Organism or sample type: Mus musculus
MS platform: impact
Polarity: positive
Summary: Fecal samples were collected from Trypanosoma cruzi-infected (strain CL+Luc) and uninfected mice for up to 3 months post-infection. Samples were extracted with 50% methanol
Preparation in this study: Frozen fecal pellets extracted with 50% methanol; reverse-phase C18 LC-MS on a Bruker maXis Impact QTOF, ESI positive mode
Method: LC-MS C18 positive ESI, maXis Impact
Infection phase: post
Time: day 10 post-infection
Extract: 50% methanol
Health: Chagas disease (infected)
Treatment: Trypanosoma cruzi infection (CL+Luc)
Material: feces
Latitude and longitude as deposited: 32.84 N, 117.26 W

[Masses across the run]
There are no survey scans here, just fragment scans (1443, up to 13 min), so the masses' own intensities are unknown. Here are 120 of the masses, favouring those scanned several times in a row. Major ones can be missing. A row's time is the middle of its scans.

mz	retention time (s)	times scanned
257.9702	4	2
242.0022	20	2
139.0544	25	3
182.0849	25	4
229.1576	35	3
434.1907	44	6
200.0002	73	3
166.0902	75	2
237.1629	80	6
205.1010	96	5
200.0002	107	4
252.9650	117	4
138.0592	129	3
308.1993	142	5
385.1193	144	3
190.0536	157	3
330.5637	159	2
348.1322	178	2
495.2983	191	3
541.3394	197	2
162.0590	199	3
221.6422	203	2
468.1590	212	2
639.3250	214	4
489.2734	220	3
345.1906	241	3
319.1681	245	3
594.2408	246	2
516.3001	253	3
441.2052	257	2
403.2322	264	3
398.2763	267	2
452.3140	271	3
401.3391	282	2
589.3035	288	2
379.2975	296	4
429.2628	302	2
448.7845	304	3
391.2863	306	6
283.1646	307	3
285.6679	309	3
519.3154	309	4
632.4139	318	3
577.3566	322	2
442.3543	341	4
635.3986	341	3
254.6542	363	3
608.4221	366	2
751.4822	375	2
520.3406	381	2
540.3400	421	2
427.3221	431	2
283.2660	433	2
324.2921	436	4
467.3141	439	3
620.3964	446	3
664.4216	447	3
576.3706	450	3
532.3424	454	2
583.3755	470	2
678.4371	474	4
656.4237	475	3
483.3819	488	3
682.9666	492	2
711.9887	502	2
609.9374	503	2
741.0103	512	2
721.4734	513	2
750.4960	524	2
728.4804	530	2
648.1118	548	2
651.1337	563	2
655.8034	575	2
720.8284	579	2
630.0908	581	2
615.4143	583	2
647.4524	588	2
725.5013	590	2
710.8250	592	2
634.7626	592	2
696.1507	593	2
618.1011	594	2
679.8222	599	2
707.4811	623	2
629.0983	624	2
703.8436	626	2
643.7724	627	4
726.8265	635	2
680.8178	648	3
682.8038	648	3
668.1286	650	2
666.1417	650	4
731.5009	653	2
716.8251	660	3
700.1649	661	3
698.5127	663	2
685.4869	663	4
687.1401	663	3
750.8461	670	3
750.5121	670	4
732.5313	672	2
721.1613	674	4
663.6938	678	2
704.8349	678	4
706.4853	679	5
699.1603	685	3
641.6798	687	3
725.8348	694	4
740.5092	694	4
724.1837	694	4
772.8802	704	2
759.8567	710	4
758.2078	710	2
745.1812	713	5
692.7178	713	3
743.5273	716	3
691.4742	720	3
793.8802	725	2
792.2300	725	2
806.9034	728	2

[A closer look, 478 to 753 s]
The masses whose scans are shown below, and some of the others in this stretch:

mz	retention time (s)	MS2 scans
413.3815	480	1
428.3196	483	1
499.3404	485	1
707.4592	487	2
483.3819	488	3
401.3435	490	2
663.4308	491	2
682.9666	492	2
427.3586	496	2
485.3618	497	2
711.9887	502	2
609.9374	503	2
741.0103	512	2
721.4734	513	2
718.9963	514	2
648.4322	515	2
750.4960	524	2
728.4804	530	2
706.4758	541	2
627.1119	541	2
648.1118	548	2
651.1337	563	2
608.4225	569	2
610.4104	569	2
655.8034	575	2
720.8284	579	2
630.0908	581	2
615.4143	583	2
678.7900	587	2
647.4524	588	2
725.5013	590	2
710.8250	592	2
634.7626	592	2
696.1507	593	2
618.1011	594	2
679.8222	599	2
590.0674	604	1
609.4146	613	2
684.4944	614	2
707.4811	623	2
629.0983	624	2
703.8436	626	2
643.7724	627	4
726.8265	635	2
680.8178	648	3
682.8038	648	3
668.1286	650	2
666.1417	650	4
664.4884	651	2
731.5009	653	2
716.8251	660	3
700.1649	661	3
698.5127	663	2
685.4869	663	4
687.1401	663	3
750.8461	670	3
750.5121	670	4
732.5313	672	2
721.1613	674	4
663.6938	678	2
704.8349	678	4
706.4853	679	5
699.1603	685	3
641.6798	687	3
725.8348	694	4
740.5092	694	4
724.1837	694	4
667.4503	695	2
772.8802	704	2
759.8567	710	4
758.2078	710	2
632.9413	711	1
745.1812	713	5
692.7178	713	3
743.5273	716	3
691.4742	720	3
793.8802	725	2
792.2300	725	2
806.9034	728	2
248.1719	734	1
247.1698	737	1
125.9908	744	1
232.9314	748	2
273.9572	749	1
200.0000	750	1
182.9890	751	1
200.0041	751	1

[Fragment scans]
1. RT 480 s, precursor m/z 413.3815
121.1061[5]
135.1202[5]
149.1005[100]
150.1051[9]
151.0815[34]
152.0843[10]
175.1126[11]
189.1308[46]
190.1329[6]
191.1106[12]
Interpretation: Ion formula probably C29H49O+. This scan alone may not settle the call. Some main peaks are unassigned, so the spectrum may be mixed.

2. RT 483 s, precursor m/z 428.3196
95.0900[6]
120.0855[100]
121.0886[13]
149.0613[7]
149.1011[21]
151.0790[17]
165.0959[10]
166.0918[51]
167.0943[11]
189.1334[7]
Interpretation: Ion formula probably C27H42NO3+. This scan alone may not settle the call. Some main peaks are unassigned, so the spectrum may be mixed.

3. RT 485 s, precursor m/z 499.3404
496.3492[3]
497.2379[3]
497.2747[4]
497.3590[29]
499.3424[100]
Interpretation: Ion formula probably C29H48NaO5+. This scan alone may not settle the call.

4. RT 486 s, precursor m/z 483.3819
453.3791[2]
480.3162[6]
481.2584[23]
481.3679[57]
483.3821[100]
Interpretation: Ion formula probably C30H52NaO3+. This scan alone may not settle the call.

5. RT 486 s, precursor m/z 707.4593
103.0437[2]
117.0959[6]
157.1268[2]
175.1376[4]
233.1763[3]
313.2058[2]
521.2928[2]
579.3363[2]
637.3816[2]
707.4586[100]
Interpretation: Ion formula probably C34H68NaO13+. This scan alone may not settle the call.

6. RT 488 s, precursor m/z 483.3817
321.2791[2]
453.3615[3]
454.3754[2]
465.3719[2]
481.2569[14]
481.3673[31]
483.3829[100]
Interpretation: Ion formula probably C30H52NaO3+. This scan alone may not settle the call.

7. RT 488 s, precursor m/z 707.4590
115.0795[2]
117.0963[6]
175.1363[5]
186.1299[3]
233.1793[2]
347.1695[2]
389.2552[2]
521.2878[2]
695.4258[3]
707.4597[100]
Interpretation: Ion formula probably C34H68NaO13+. This scan alone may not settle the call.

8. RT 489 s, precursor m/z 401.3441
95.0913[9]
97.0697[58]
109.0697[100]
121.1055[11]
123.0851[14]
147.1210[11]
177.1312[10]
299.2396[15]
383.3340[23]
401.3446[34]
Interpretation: C27H45O2+; most likely C27H44O2 as [M+H]+. No structure assigned. Some main peaks are unassigned, so the spectrum may be mixed.

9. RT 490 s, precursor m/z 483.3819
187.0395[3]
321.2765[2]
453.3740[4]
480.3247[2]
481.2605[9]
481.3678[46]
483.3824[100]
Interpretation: Ion formula probably C30H52NaO3+. This scan alone may not settle the call.

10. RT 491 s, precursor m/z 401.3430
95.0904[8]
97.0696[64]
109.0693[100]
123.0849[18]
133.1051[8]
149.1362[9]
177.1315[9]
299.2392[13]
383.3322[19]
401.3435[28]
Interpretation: C27H45O2+; most likely C27H44O2 as [M+H]+. No structure assigned. Some main peaks are unassigned, so the spectrum may be mixed.

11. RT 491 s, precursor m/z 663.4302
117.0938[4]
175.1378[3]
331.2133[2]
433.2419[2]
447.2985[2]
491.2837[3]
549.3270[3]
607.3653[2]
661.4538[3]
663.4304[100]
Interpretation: Precursor loses C4H8 to 607.3653.

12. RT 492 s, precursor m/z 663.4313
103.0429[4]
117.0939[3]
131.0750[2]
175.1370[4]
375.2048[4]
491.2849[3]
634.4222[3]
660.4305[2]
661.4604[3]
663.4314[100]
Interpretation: Unassigned.

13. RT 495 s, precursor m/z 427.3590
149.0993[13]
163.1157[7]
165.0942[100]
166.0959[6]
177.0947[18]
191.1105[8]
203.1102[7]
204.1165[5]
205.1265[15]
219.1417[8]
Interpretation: Ion formula probably C29H47O2+. This scan alone may not settle the call. Some main peaks are unassigned, so the spectrum may be mixed.

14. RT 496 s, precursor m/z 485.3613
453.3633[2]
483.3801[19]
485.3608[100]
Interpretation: The ion is C29H50NaO4+. Another ion of the same compound would help confirm this.

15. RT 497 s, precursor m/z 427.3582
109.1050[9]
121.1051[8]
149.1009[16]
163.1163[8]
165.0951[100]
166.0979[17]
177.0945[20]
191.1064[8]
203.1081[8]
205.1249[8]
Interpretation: Ion formula probably C29H47O2+. This scan alone may not settle the call. Some main peaks are unassigned, so the spectrum may be mixed.

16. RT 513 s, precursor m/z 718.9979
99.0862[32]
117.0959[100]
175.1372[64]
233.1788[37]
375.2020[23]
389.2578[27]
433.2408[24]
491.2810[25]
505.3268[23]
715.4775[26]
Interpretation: No annotation.

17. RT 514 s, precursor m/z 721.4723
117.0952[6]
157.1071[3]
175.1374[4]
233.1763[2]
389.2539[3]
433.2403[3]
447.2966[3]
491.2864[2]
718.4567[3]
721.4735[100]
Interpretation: Unassigned.

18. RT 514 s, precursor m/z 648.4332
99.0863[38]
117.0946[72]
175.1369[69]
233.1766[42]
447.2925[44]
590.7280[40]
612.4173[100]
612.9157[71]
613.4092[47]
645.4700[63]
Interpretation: Precursor loses 2 H2O to 612.4173.

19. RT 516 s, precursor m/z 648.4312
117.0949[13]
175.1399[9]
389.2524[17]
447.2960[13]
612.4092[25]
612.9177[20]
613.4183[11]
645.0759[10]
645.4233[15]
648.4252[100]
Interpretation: Precursor loses 2 H2O to 612.4092.

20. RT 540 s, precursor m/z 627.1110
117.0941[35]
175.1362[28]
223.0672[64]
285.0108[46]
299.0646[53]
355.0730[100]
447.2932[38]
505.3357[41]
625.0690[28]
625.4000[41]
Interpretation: Likely siloxane background ion. Confidence 0.95.

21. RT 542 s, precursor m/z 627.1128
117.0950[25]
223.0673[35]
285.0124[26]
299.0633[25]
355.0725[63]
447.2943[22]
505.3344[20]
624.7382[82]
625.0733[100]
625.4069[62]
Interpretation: Likely siloxane background ion. Confidence 0.95.

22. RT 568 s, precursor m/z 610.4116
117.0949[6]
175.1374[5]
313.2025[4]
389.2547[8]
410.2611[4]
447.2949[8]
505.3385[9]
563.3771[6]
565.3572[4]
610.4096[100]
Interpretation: Precursor loses C2H7N to 565.3572.

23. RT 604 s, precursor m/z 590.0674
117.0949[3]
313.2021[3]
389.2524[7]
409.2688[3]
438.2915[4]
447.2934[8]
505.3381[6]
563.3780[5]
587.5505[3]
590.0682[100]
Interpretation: Likely inorganic or metal-containing ion. This scan alone may not settle the call. Confidence 0.78.

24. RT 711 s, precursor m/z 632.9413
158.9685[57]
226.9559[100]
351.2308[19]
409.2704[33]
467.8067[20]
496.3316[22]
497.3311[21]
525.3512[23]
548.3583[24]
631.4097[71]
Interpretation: Likely inorganic or metal-containing ion. This scan alone may not settle the call. Confidence 0.69.

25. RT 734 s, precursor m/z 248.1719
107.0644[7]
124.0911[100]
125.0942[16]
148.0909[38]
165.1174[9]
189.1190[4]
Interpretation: Ion formula probably C12H19N6+. What was isolated is the M+1 isotope of that ion.

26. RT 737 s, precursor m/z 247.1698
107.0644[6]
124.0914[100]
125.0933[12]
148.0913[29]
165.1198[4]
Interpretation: Ion formula probably C12H19N6+. This scan alone may not settle the call. Some main peaks are unassigned, so the spectrum may be mixed.

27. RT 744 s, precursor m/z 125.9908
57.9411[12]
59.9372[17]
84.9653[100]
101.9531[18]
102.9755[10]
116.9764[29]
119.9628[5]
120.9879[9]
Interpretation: Likely inorganic or metal-containing ion. Confidence 0.80.

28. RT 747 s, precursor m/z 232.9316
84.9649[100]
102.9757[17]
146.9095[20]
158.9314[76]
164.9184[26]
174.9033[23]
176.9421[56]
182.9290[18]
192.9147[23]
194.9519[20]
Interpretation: Likely inorganic or metal-containing ion. Confidence 0.80.

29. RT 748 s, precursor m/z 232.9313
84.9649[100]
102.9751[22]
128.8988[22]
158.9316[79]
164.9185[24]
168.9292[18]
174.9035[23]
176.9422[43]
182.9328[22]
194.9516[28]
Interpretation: Likely inorganic or metal-containing ion. Confidence 0.80.

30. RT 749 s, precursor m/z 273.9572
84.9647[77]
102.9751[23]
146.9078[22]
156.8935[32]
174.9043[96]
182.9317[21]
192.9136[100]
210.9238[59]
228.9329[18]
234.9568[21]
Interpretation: Likely inorganic or metal-containing ion. Confidence 0.80.

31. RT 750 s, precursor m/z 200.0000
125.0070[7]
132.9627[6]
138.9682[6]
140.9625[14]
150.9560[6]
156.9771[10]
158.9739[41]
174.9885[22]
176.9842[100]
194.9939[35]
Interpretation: Likely inorganic or metal-containing ion. Confidence 0.80.

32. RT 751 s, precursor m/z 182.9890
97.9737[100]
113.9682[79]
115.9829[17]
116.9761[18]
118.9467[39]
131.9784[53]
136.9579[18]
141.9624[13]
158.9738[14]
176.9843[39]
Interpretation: Likely inorganic or metal-containing ion. Confidence 0.80.

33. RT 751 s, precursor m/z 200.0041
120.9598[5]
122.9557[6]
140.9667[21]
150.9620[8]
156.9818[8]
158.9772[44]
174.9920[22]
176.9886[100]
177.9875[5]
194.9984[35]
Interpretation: Likely inorganic or metal-containing ion. Confidence 0.80.

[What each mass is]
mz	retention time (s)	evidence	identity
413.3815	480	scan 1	tentatively C29H49O+ (the spectrum may be mixed)
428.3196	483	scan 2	tentatively C27H42NO3+ (the spectrum may be mixed)
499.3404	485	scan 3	tentatively C29H48NaO5+
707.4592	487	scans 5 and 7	tentatively C34H68NaO13+, in a PEG-type series, so probably a contaminant
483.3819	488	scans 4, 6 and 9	tentatively C30H52NaO3+
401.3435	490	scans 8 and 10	probably C27H44O2 [M+H]+ (the spectrum may be mixed)
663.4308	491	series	likely an ethoxylated polymer, one of a series 44.026 Da apart in neutral mass
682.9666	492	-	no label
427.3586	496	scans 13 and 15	tentatively C29H47O2+ (the spectrum may be mixed)
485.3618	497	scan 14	probably C29H50NaO4+
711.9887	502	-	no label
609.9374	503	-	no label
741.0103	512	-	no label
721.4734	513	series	likely an ethoxylated polymer, one of a series 44.026 Da apart in neutral mass
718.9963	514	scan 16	no label
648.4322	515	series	likely an ethoxylated polymer, one of a series 44.026 Da apart in neutral mass
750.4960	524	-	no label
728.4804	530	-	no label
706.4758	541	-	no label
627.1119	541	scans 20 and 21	probably a siloxane background ion
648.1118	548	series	likely an ethoxylated polymer, one of a series 44.026 Da apart in neutral mass
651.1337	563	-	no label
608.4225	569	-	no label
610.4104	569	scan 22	no label
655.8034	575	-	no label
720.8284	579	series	likely an ethoxylated polymer, one of a series 44.026 Da apart in neutral mass
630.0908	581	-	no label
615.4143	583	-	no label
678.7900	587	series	likely an ethoxylated polymer, one of a series 44.026 Da apart in neutral mass
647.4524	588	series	likely an ethoxylated polymer, one of a series 44.026 Da apart in neutral mass
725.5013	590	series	likely an ethoxylated polymer, one of a series 44.026 Da apart in neutral mass
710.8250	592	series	likely an ethoxylated polymer, one of a series 44.026 Da apart in neutral mass
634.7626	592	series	likely an ethoxylated polymer, one of a series 44.026 Da apart in neutral mass
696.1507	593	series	likely an ethoxylated polymer, one of a series 44.026 Da apart in neutral mass
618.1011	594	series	likely an ethoxylated polymer, one of a series 44.026 Da apart in neutral mass
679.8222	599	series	likely an ethoxylated polymer, one of a series 44.026 Da apart in neutral mass
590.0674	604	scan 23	probably an inorganic or metal-containing ion
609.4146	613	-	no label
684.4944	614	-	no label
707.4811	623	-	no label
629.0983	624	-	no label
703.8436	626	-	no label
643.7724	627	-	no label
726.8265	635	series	likely an ethoxylated polymer, one of a series 44.026 Da apart in neutral mass
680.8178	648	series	likely an ethoxylated polymer, one of a series 44.026 Da apart in neutral mass
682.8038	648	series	likely an ethoxylated polymer, one of a series 44.026 Da apart in neutral mass
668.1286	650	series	likely an ethoxylated polymer, one of a series 44.026 Da apart in neutral mass
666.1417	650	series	likely an ethoxylated polymer, one of a series 44.026 Da apart in neutral mass
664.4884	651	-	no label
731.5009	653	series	likely an ethoxylated polymer, one of a series 44.026 Da apart in neutral mass
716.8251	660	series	likely an ethoxylated polymer, one of a series 44.026 Da apart in neutral mass
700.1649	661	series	likely an ethoxylated polymer, one of a series 44.026 Da apart in neutral mass
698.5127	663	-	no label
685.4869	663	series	likely an ethoxylated polymer, one of a series 44.026 Da apart in neutral mass
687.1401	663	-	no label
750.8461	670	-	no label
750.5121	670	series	likely an ethoxylated polymer, one of a series 44.026 Da apart in neutral mass
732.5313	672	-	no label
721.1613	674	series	likely an ethoxylated polymer, one of a series 44.026 Da apart in neutral mass
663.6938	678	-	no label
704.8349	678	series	likely an ethoxylated polymer, one of a series 44.026 Da apart in neutral mass
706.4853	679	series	likely an ethoxylated polymer, one of a series 44.026 Da apart in neutral mass
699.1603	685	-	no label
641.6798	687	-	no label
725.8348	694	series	likely an ethoxylated polymer, one of a series 44.026 Da apart in neutral mass
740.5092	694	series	likely an ethoxylated polymer, one of a series 44.026 Da apart in neutral mass
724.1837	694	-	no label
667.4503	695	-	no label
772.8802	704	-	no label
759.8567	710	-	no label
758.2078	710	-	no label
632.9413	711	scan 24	probably an inorganic or metal-containing ion
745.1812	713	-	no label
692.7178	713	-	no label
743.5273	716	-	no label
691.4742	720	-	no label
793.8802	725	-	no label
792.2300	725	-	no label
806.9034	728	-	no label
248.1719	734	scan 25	perhaps an isotope peak of C12H19N6+
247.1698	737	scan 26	tentatively C12H19N6+ (the spectrum may be mixed)
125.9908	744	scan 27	probably an inorganic or metal-containing ion
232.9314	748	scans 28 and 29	probably an inorganic or metal-containing ion
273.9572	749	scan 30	probably an inorganic or metal-containing ion
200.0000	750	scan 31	probably an inorganic or metal-containing ion
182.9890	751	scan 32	probably an inorganic or metal-containing ion
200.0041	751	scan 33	probably an inorganic or metal-containing ion